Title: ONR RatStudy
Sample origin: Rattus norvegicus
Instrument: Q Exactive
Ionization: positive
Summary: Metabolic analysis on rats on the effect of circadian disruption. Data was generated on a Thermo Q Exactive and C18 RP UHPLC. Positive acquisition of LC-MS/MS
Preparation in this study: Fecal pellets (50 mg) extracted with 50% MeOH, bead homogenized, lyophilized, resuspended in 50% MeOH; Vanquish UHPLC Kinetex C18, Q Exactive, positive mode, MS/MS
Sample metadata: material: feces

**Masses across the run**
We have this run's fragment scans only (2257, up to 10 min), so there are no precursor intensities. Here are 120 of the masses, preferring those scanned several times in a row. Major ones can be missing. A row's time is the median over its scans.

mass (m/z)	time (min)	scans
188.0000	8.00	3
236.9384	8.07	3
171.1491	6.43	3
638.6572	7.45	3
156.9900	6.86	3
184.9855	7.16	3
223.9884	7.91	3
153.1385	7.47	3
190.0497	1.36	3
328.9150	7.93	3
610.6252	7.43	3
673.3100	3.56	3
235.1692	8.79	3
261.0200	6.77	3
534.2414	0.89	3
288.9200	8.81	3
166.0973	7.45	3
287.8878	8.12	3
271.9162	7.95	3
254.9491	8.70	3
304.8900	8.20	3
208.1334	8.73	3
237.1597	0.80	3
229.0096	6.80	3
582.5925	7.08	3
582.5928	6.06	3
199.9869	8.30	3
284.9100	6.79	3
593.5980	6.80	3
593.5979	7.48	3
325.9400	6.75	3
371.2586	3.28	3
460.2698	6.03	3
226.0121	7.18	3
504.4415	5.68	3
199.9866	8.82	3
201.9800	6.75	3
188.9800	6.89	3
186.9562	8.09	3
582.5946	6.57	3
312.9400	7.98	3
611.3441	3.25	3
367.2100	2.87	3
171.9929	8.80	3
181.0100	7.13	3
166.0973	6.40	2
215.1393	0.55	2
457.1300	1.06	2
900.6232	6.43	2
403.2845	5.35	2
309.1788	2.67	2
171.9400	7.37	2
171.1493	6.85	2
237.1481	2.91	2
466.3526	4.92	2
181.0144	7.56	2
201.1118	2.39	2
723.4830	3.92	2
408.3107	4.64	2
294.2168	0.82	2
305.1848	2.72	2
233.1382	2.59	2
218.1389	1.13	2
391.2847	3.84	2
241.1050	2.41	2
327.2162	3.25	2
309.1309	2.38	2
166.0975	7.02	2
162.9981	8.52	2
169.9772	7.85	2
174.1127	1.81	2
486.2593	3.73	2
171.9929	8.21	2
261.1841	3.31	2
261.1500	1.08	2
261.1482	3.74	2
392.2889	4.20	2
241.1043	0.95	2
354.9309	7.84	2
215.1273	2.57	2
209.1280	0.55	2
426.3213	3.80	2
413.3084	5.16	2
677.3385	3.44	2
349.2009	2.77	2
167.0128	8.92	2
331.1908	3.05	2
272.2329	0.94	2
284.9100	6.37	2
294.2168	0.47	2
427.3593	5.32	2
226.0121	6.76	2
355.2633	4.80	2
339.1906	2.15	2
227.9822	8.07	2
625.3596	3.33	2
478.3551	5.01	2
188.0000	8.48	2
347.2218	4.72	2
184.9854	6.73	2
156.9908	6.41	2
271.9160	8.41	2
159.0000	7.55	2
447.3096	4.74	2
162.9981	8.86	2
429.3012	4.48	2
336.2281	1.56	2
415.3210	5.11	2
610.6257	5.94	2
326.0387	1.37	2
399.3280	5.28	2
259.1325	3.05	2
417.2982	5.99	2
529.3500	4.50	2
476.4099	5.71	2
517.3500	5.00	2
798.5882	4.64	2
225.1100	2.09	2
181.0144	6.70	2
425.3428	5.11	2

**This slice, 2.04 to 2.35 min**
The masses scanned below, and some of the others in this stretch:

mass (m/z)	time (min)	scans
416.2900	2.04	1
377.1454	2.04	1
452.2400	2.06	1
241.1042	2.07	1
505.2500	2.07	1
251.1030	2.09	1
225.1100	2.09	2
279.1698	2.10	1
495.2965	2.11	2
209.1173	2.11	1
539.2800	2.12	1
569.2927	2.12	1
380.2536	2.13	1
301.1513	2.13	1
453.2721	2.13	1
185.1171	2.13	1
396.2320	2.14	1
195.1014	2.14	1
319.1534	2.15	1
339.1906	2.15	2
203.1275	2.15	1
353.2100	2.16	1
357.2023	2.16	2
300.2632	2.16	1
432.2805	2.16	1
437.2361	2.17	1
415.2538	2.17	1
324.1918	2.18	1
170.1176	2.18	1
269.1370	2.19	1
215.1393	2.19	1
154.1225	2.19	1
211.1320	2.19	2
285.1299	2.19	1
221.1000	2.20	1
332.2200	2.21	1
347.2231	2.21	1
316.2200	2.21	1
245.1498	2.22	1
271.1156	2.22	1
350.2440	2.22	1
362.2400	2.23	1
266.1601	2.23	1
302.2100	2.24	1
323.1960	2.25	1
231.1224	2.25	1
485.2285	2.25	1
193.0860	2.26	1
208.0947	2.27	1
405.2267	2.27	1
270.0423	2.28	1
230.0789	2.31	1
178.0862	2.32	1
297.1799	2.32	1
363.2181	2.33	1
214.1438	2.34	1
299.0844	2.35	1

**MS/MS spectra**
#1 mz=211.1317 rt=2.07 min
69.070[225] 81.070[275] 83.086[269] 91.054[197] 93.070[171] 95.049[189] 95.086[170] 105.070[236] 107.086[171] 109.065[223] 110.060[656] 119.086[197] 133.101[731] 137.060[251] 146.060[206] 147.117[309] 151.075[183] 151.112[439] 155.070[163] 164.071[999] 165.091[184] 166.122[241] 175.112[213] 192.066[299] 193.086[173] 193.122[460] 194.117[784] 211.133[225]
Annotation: Ion C12H19O3+, likely [M+H]+ of C12H18O3; structure open. (p = 0.73).
Peak assignments:
69.070: C5H9+ (C7H10O3 lost)
81.070: C6H9+ (C6H10O3 lost)
83.086: C6H11+ (C6H8O3 lost)
91.054: C7H7+ (C5H12O3 lost)
93.070: C7H9+ (C5H10O3 lost)
95.049: C6H7O+ (C6H12O2 lost)
95.086: C7H11+ (C5H8O3 lost)
105.070: C8H9+ (C4H10O3 lost)
107.086: C8H11+ (C4H8O3 lost)
109.065: C7H9O+ (C5H10O2 lost)
119.086: C9H11+ (C3H8O3 lost)
133.101: C10H13+ (C2H6O3 lost)
137.060: C8H9O2+ (C4H10O lost)
147.117: C11H15+ (CH2O2 + H2O lost)
151.075: C9H11O2+ (C3H8O lost)
151.112: C10H15O+ (C2H4O2 lost)
155.070: C8H11O3+ (C4H8 lost)
165.091: C10H13O2+ (C2H6O lost)
175.112: C12H15O+ (2 H2O lost)
193.122: C12H17O2+ (H2O lost)
211.133: C12H19O3+ (precursor)
Structure candidates for C12H18O3 [M+H]+, most likely first:
Jasmonic acid, CCC=CCC1C(=O)CCC1CC(=O)O 32%
Botryosphaerinone, CCC=CCC1CC(=O)CC1CC(=O)O 5%
other 63%

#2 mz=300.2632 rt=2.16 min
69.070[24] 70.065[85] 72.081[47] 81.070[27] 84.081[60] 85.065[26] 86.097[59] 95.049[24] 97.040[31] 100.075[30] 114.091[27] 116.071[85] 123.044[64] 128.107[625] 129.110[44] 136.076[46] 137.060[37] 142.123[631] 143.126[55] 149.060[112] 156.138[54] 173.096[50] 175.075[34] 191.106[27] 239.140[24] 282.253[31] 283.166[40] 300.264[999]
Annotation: Ranked ion formulas (unconfirmed): C16H34N3O2+, score 0.84. The first would be C16H33N3O2 as [M+H]+. If C16H34N3O2+: peaks explained: 282.253 C16H32N3O+, 156.138 C9H18NO+, 149.060 C9H9O2+, 142.123 C8H16NO+, 137.060 C8H9O2+, 136.076 C8H10NO+, 128.107 C7H14NO+, 123.044 C7H7O2+, 116.071 C5H10NO2+, 114.091 C6H12NO+, 100.075 C5H10NO+, 97.040 C4H5N2O+, 86.097 C5H12N+, 85.065 C5H9O+, 84.081 C5H10N+, 81.070 C6H9+, 72.081 C4H10N+, 70.065 C4H8N+.

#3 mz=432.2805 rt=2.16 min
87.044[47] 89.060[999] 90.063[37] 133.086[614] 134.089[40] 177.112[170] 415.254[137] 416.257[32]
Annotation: Likely Nonaethylene glycol, OCCOCCOCCOCCOCCOCCOCCOCCOCCO (C18H38O10, [M+NH4]+). (p = 0.88).
Peak assignments:
87.044: C4H7O2+
89.060: C4H9O2+
133.086: C6H13O3+
177.112: C8H17O4+
415.254: C18H39O10+ (NH3 lost)
Structure candidates for C18H38O10 [M+NH4]+, most likely first:
Nonaethylene glycol, OCCOCCOCCOCCOCCOCCOCCOCCOCCO 88%
other 12%

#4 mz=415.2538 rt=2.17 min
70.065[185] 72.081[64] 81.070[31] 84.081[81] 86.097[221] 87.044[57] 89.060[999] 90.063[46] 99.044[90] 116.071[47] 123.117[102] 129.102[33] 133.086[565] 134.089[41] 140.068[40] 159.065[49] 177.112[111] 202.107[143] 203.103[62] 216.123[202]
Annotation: Appears at about the same time as scan 3, and together they fit one molecule, C18H38O10, as [M+NH4]+ there and [M+H]+ here. Without that clue: Small ions: 123.117 C9H15+, 89.060 C4H9O2+, 87.044 C4H7O2+, 86.097 C5H12N+, 84.081 C5H10N+, 72.081 C4H10N+, 70.065 C4H8N+. Often a marker: 89.060 (polyethylene glycol unit), 86.097 (leucine or isoleucine immonium), 70.065 (proline immonium); isomers are possible.

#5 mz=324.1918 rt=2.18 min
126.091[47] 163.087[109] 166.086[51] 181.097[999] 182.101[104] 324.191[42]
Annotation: Ion formula probably C14H27N3NaO4+. This scan alone may not settle the call. (p = 0.52).
Peak assignments:
126.091: C7H12NO+ (C7H15N2NaO3 lost)
163.087: C9H11N2O+
166.086: C9H12NO2+
181.097: C9H13N2O2+
324.191: C14H27N3NaO4+ (precursor)

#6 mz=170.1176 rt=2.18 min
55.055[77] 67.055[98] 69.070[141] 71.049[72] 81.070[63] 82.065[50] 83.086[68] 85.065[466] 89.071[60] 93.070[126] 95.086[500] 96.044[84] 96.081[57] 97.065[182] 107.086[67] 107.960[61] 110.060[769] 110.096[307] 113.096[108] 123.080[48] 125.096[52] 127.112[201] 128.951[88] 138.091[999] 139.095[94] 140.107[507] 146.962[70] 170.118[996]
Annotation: Ion C9H16NO2+, likely [M+H]+ of C9H15NO2; structure open. (p = 0.84).
Peak assignments:
55.055: C4H7+ (C5H9NO2 lost)
67.055: C5H7+ (C4H9NO2 lost)
69.070: C5H9+ (C4H7NO2 lost)
71.049: C4H7O+ (C5H9NO lost)
81.070: C6H9+ (C3H7NO2 lost)
82.065: C5H8N+ (C4H8O2 lost)
83.086: C6H11+ (C3H5NO2 lost)
85.065: C5H9O+ (C4H7NO lost)
93.070: C7H9+ (C2H7NO2 lost)
95.086: C7H11+ (C2H5NO2 lost)
96.044: C5H6NO+ (C4H10O lost)
96.081: C6H10N+ (C3H6O2 lost)
97.065: C6H9O+ (C3H7NO lost)
107.086: C8H11+ (CH5NO2 lost)
110.060: C6H8NO+ (C3H8O lost)
110.096: C7H12N+ (C2H4O2 lost)
113.096: C7H13O+ (C2H3NO lost)
123.080: C8H11O+ (CH5NO lost)
125.096: C8H13O+ (CH3NO lost)
127.112: C8H15O+ (HNCO lost)
138.091: C8H12NO+ (CH4O lost)
140.107: C8H14NO+ (CH2O lost)
170.118: C9H16NO2+ (precursor)

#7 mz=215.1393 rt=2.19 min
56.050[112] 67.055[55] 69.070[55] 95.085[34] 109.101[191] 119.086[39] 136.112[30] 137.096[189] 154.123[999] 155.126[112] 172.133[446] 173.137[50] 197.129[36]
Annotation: Likely Dethiobiotin, CC1NC(=O)NC1CCCCCC(=O)O (C10H18N2O3, [M+H]+). (p = 0.78).
Peak assignments:
56.050: C3H6N+ (C7H13NO3 lost)
67.055: C5H7+ (C5H12N2O3 lost)
69.070: C5H9+ (C5H10N2O3 lost)
109.101: C8H13+ (C2H6N2O3 lost)
137.096: C9H13O+ (CH6N2O2 lost)
154.123: C9H16NO+ (CH3NO2 lost)
172.133: C9H18NO2+ (HNCO lost)
Structure candidates for C10H18N2O3 [M+H]+, most likely first:
Dethiobiotin, CC1NC(=O)NC1CCCCCC(=O)O 78%
other 22%

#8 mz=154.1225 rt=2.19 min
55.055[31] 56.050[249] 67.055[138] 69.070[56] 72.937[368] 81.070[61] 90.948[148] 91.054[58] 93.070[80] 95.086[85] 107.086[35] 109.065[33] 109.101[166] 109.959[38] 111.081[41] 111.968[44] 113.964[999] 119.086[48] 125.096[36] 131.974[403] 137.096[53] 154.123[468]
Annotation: Composition C9H16NO+; not identified further. Much of the strong signal is not assigned to this ion.

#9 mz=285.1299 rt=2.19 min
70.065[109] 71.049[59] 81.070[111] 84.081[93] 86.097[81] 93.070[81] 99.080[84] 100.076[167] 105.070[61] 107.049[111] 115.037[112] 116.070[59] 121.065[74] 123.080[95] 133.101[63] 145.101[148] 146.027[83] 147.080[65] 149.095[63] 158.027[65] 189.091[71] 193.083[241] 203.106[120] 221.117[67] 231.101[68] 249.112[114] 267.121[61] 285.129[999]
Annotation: Small ions: 145.101 C11H13+, 133.101 C10H13+, 116.070 C5H10NO2+, 105.070 C8H9+, 93.070 C7H9+, 84.081 C5H10N+, 81.070 C6H9+, 70.065 C4H8N+. Often a marker: 84.081 (lysine or pipecolate immonium), 70.065 (proline immonium); isomers are possible.

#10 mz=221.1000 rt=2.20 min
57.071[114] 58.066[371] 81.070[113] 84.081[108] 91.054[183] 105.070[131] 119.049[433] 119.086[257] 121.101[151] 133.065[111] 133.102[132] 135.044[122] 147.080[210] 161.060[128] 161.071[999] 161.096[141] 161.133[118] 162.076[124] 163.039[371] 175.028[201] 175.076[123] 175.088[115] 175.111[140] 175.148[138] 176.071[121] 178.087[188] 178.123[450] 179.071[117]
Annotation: Small ions: 161.133 C12H17+, 133.102 C10H13+, 119.086 C9H11+, 105.070 C8H9+, 91.054 C7H7+, 84.081 C5H10N+, 81.070 C6H9+, 58.066 C3H8N+, 57.071 C4H9+. Often a marker: 91.054 (benzyl or tropylium); isomers are possible.

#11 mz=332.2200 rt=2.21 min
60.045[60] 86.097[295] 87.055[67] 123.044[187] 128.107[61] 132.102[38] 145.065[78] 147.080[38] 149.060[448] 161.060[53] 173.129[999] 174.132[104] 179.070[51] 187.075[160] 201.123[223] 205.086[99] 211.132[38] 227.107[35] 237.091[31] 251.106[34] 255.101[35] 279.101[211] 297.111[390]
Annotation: Tentatively Ser-Ile-Ile, CCC(C)C(NC(=O)C(NC(=O)C(N)CO)C(C)CC)C(=O)O or a related isomer (C15H29N3O5, [M+H]+). (p = 0.51).
Peak assignments:
60.045: C2H6NO+
86.097: C5H12N+
87.055: C3H7N2O+
123.044: C7H7O2+
128.107: C7H14NO+
145.065: C10H9O+
149.060: C9H9O2+
161.060: C10H9O2+
173.129: C8H17N2O2+ (C7H13NO3 lost)
179.070: C10H11O3+
201.123: C9H17N2O3+ (C6H13NO2 lost)
Structure candidates for C15H29N3O5 [M+H]+, most likely first:
Ser-Ile-Ile, CCC(C)C(NC(=O)C(NC(=O)C(N)CO)C(C)CC)C(=O)O 9%
Ser-Leu-Leu, CC(C)CC(NC(=O)C(CC(C)C)NC(=O)C(N)CO)C(=O)O 4%
Ser-Ile-Leu, CCC(C)C(NC(=O)C(N)CO)C(=O)NC(CC(C)C)C(=O)O 3%
other 84%

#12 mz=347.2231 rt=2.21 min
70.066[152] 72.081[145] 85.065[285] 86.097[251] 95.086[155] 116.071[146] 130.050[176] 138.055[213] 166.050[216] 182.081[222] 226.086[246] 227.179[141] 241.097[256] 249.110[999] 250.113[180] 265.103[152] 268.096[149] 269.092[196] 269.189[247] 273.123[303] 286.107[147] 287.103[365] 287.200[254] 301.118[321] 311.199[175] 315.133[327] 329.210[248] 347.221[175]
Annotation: Small ions: 130.050 C5H8NO3+, 116.071 C5H10NO2+, 95.086 C7H11+, 86.097 C5H12N+, 72.081 C4H10N+, 70.066 C4H8N+. Often a marker: 86.097 (leucine or isoleucine immonium), 70.066 (proline immonium); isomers are possible.

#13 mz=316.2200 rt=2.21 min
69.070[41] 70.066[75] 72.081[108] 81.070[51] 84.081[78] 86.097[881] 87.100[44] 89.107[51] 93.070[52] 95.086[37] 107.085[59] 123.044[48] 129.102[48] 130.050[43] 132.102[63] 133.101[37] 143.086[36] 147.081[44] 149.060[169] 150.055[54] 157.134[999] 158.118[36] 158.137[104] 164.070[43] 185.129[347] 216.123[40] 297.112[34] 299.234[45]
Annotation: Small ions: 107.085 C8H11+, 93.070 C7H9+, 89.107 C4H13N2+, 86.097 C5H12N+, 84.081 C5H10N+, 81.070 C6H9+, 72.081 C4H10N+, 70.066 C4H8N+. Often a marker: 86.097 (leucine or isoleucine immonium); isomers are possible.

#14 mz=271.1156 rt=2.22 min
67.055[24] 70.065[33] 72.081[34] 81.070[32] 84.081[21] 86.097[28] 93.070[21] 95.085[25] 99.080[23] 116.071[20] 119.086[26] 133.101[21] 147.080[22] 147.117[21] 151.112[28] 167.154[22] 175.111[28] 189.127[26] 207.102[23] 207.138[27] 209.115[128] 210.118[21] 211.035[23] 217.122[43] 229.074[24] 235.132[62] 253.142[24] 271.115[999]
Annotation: Small ions: 147.117 C11H15+, 133.101 C10H13+, 119.086 C9H11+, 116.071 C5H10NO2+, 95.085 C7H11+, 93.070 C7H9+, 86.097 C5H12N+, 84.081 C5H10N+, 81.070 C6H9+, 72.081 C4H10N+, 70.065 C4H8N+, 67.055 C5H7+. Often a marker: 86.097 (leucine or isoleucine immonium), 84.081 (lysine or pipecolate immonium), 70.065 (proline immonium); isomers are possible.

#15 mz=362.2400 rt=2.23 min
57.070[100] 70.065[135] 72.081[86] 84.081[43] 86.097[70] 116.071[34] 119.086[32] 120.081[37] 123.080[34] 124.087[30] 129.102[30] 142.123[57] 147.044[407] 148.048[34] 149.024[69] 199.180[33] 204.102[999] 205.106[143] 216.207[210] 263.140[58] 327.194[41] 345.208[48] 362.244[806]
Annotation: Small ions: 86.097 C5H12N+, 72.081 C4H10N+, 70.065 C4H8N+, 57.070 C4H9+.

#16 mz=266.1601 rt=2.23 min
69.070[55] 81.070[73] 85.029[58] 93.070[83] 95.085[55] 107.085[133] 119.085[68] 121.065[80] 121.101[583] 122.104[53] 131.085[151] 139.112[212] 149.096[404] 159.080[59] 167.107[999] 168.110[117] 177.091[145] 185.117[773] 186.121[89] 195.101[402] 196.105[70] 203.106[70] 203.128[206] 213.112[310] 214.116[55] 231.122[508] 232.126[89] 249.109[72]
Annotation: Tentatively 2,3-dihydroxyundecanedioic acid, O=C(O)CCCCCCCC(O)C(O)C(=O)O or a related isomer (C11H20O6, [M+NH4]+). (p = 0.51).
Peak assignments:
69.070: C5H9+ (C6H15NO6 lost)
81.070: C6H9+
85.029: C4H5O2+
93.070: C7H9+
95.085: C7H11+
107.085: C8H11+
119.085: C9H11+
121.065: C8H9O+
131.085: C10H11+
139.112: C9H15O+
149.096: C10H13O+
167.107: C10H15O2+
177.091: C11H13O2+
185.117: C10H17O3+
195.101: C11H15O3+
203.128: C10H19O4+ (CH5NO2 lost)
213.112: C11H17O4+ (2 H2O + NH3 lost)
231.122: C11H19O5+ (H2O + NH3 lost)
Structure candidates for C11H20O6 [M+NH4]+, most likely first:
2,3-dihydroxyundecanedioic acid, O=C(O)CCCCCCCC(O)C(O)C(=O)O 24%
other 76%

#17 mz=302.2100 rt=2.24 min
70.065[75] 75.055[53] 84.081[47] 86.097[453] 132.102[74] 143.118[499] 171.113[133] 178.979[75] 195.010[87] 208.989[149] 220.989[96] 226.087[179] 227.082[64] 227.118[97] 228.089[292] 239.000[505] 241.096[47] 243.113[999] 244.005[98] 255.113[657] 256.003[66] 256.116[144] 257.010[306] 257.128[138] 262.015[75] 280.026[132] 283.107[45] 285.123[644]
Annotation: Small ions: 86.097 C5H12N+, 75.055 C2H7N2O+, 70.065 C4H8N+. Often a marker: 86.097 (leucine or isoleucine immonium); isomers are possible.

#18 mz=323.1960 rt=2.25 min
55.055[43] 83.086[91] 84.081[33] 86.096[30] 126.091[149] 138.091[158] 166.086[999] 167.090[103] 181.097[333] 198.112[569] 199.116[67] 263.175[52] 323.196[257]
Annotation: Ion formula probably C17H27N2O4+. The call may need more than this one scan. (p = 0.64).
Peak assignments:
55.055: C4H7+
83.086: C6H11+
126.091: C7H12NO+ (C10H15NO3 lost)
138.091: C8H12NO+ (C9H15NO3 lost)
166.086: C9H12NO2+ (C8H15NO2 lost)
181.097: C9H13N2O2+ (C8H14O2 lost)
198.112: C10H16NO3+ (C7H11NO lost)
263.175: C15H23N2O2+ (C2H4O2 lost)
323.196: C17H27N2O4+ (precursor)

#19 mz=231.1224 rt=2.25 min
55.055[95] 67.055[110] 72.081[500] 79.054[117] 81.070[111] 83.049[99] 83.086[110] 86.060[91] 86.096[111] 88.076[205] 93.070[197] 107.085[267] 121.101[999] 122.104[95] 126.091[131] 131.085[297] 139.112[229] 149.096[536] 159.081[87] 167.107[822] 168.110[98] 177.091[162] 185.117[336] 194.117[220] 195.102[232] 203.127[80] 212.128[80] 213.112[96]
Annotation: Appears at about the same time as scan 16, and together they fit one molecule, C11H20O6, as [M+NH4]+ there and [M+H-H2O]+ here. From this scan alone: Mass differences fit 2 H2O to 195.102, CH2O2 to 185.117, 3 H2O to 177.091, CH2O2 + H2O to 167.107. Small ions: 107.085 C8H11+, 93.070 C7H9+, 88.076 C4H10NO+, 86.096 C5H12N+, 86.060 C4H8NO+, 83.086 C6H11+, 81.070 C6H9+, 79.054 C6H7+, 72.081 C4H10N+, 67.055 C5H7+, 55.055 C4H7+.

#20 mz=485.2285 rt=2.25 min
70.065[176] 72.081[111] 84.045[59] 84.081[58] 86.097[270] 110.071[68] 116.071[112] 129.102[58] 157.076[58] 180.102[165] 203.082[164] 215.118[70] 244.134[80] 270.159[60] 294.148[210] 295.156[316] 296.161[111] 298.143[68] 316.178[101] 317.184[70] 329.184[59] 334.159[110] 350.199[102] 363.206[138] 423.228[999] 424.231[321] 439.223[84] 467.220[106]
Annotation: Ion formula probably C26H33N2O7+. (p = 0.50).
Peak assignments:
70.065: C4H8N+
72.081: C4H10N+
84.045: C4H6NO+
84.081: C5H10N+
86.097: C5H12N+
116.071: C5H10NO2+
129.102: C6H13N2O+
157.076: C10H9N2+
180.102: C10H14NO2+
203.082: C11H11N2O2+
215.118: C13H15N2O+
244.134: C15H18NO2+
294.148: C19H20NO2+ (C7H13NO5 lost)
295.156: C16H23O5+ (C10H10N2O2 lost)
298.143: C18H20NO3+ (C8H13NO4 lost)
316.178: C18H24N2O3+•
329.184: C19H25N2O3+ (C7H8O4 lost)
334.159: C25H20N+
350.199: C22H26N2O2+•
363.206: C23H27N2O2+ (C3H6O5 lost)
423.228: C25H31N2O4+ (CH2O3 lost)
439.223: C25H31N2O5+ (CH2O2 lost)
467.220: C26H31N2O6+ (H2O lost)

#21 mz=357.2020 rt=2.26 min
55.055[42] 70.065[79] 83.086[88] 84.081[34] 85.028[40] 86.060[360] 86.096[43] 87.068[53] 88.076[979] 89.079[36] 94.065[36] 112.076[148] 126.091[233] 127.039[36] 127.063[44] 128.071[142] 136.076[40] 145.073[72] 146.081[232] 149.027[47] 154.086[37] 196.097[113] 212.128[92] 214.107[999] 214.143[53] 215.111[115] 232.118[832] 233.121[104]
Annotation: Small ions: 146.081 C6H12NO3+, 88.076 C4H10NO+, 86.060 C4H8NO+, 83.086 C6H11+, 70.065 C4H8N+. Ranked ion formulas (unconfirmed): C17H29N2O6+, score 0.36.

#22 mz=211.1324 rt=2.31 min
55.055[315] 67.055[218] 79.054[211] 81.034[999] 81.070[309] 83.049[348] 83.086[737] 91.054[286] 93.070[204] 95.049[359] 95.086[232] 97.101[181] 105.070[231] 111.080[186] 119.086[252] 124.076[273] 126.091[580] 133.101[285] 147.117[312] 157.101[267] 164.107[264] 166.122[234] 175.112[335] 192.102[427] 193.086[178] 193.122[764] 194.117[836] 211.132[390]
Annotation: Ion C12H19O3+, likely [M+H]+ of C12H18O3; structure open. (p = 0.93).
Peak assignments:
55.055: C4H7+ (C8H12O3 lost)
67.055: C5H7+ (C7H12O3 lost)
79.054: C6H7+ (C6H12O3 lost)
81.034: C5H5O+ (C7H14O2 lost)
81.070: C6H9+ (C6H10O3 lost)
83.049: C5H7O+ (C7H12O2 lost)
83.086: C6H11+ (C6H8O3 lost)
91.054: C7H7+ (C5H12O3 lost)
93.070: C7H9+ (C5H10O3 lost)
95.049: C6H7O+ (C6H12O2 lost)
95.086: C7H11+ (C5H8O3 lost)
97.101: C7H13+ (C5H6O3 lost)
105.070: C8H9+ (C4H10O3 lost)
111.080: C7H11O+ (C5H8O2 lost)
119.086: C9H11+ (C3H8O3 lost)
133.101: C10H13+ (C2H6O3 lost)
147.117: C11H15+ (CH2O2 + H2O lost)
157.101: C12H13+ (3 H2O lost)
175.112: C12H15O+ (2 H2O lost)
193.122: C12H17O2+ (H2O lost)
211.132: C12H19O3+ (precursor)
Structure candidates for C12H18O3 [M+H]+, most likely first:
2-furan-octanoic acid, O=C(O)CCCCCCCc1ccco1 43%
other 57%

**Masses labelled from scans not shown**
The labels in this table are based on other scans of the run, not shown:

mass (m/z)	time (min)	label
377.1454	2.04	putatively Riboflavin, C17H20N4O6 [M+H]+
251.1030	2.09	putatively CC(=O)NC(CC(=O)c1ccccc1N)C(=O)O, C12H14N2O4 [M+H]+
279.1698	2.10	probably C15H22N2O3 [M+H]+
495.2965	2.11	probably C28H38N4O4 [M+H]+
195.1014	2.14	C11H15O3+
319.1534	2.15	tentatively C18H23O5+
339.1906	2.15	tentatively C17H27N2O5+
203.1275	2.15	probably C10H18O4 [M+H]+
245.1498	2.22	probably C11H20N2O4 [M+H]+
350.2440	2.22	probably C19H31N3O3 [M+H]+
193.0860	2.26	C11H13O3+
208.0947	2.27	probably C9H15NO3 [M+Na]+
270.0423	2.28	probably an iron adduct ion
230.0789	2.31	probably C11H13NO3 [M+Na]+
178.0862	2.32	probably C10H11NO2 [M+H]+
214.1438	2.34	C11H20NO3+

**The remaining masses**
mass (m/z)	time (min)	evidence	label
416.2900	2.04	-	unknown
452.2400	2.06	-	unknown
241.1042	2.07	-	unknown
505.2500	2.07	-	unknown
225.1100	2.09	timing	probably [M+Na]+ of the molecule that gives 203.1275 (C10H18O4)
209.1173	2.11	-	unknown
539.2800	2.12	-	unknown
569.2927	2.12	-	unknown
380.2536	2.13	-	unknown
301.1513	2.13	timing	probably [M+Na]+ of the molecule that gives 279.1698 (C15H22N2O3)
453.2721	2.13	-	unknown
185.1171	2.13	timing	probably [M+H-H2O]+ of the molecule that gives 203.1275 (C10H18O4)
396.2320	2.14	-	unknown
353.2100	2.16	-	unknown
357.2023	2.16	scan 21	unknown
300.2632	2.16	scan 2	unknown
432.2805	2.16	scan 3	likely Nonaethylene glycol, C18H38O10 [M+NH4]+, usually a lab contaminant
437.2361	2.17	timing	probably [M+Na]+ of the molecule that gives 432.2805 (likely Nonaethylene glycol), usually a lab contaminant
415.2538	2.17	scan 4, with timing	probably [M+H]+ of the molecule that gives 432.2805 (likely Nonaethylene glycol), usually a lab contaminant
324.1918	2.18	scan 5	tentatively C14H27N3NaO4+
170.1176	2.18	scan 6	probably C9H15NO2 [M+H]+
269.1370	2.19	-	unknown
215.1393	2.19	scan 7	likely Dethiobiotin, C10H18N2O3 [M+H]+
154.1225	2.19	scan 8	probably C9H16NO+ (the spectrum may be mixed)
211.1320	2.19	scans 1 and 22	probably C12H18O3 [M+H]+
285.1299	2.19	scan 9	unknown
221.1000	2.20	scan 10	unknown
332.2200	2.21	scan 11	tentatively Ser-Ile-Ile or an isomer, C15H29N3O5 [M+H]+
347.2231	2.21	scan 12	unknown
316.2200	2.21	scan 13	unknown
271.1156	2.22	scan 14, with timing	probably [M+Na]+ of the molecule that gives 266.1601 (tentatively 2,3-dihydroxyundecanedioic acid or an isomer)
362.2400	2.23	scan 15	unknown
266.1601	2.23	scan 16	tentatively 2,3-dihydroxyundecanedioic acid or an isomer, C11H20O6 [M+NH4]+
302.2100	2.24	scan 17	unknown
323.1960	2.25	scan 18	tentatively C17H27N2O4+
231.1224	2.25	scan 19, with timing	probably [M+H-H2O]+ of the molecule that gives 266.1601 (tentatively 2,3-dihydroxyundecanedioic acid or an isomer)
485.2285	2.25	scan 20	tentatively C26H33N2O7+
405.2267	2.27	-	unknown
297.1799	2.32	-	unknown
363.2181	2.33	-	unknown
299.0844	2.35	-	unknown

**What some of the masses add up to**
- At 2.10 min, 2 masses probably come from one molecule, C15H22N2O3: 279.1698 [M+H]+ and 301.1513 [M+Na]+.
- At 2.15 min, 3 masses probably come from one molecule, C10H18O4: 203.1275 [M+H]+, 225.1100 [M+Na]+ and 185.1171 [M+H-H2O]+.
- At 2.16 min, 3 masses probably come from one molecule, likely Nonaethylene glycol (C18H38O10), usually a lab contaminant: 432.2805 [M+NH4]+, 415.2538 [M+H]+ and 437.2361 [M+Na]+.
- At 2.23 min, 3 masses probably come from one molecule, tentatively 2,3-dihydroxyundecanedioic acid or an isomer (C11H20O6): 266.1601 [M+NH4]+, 271.1156 [M+Na]+ and 231.1224 [M+H-H2O]+.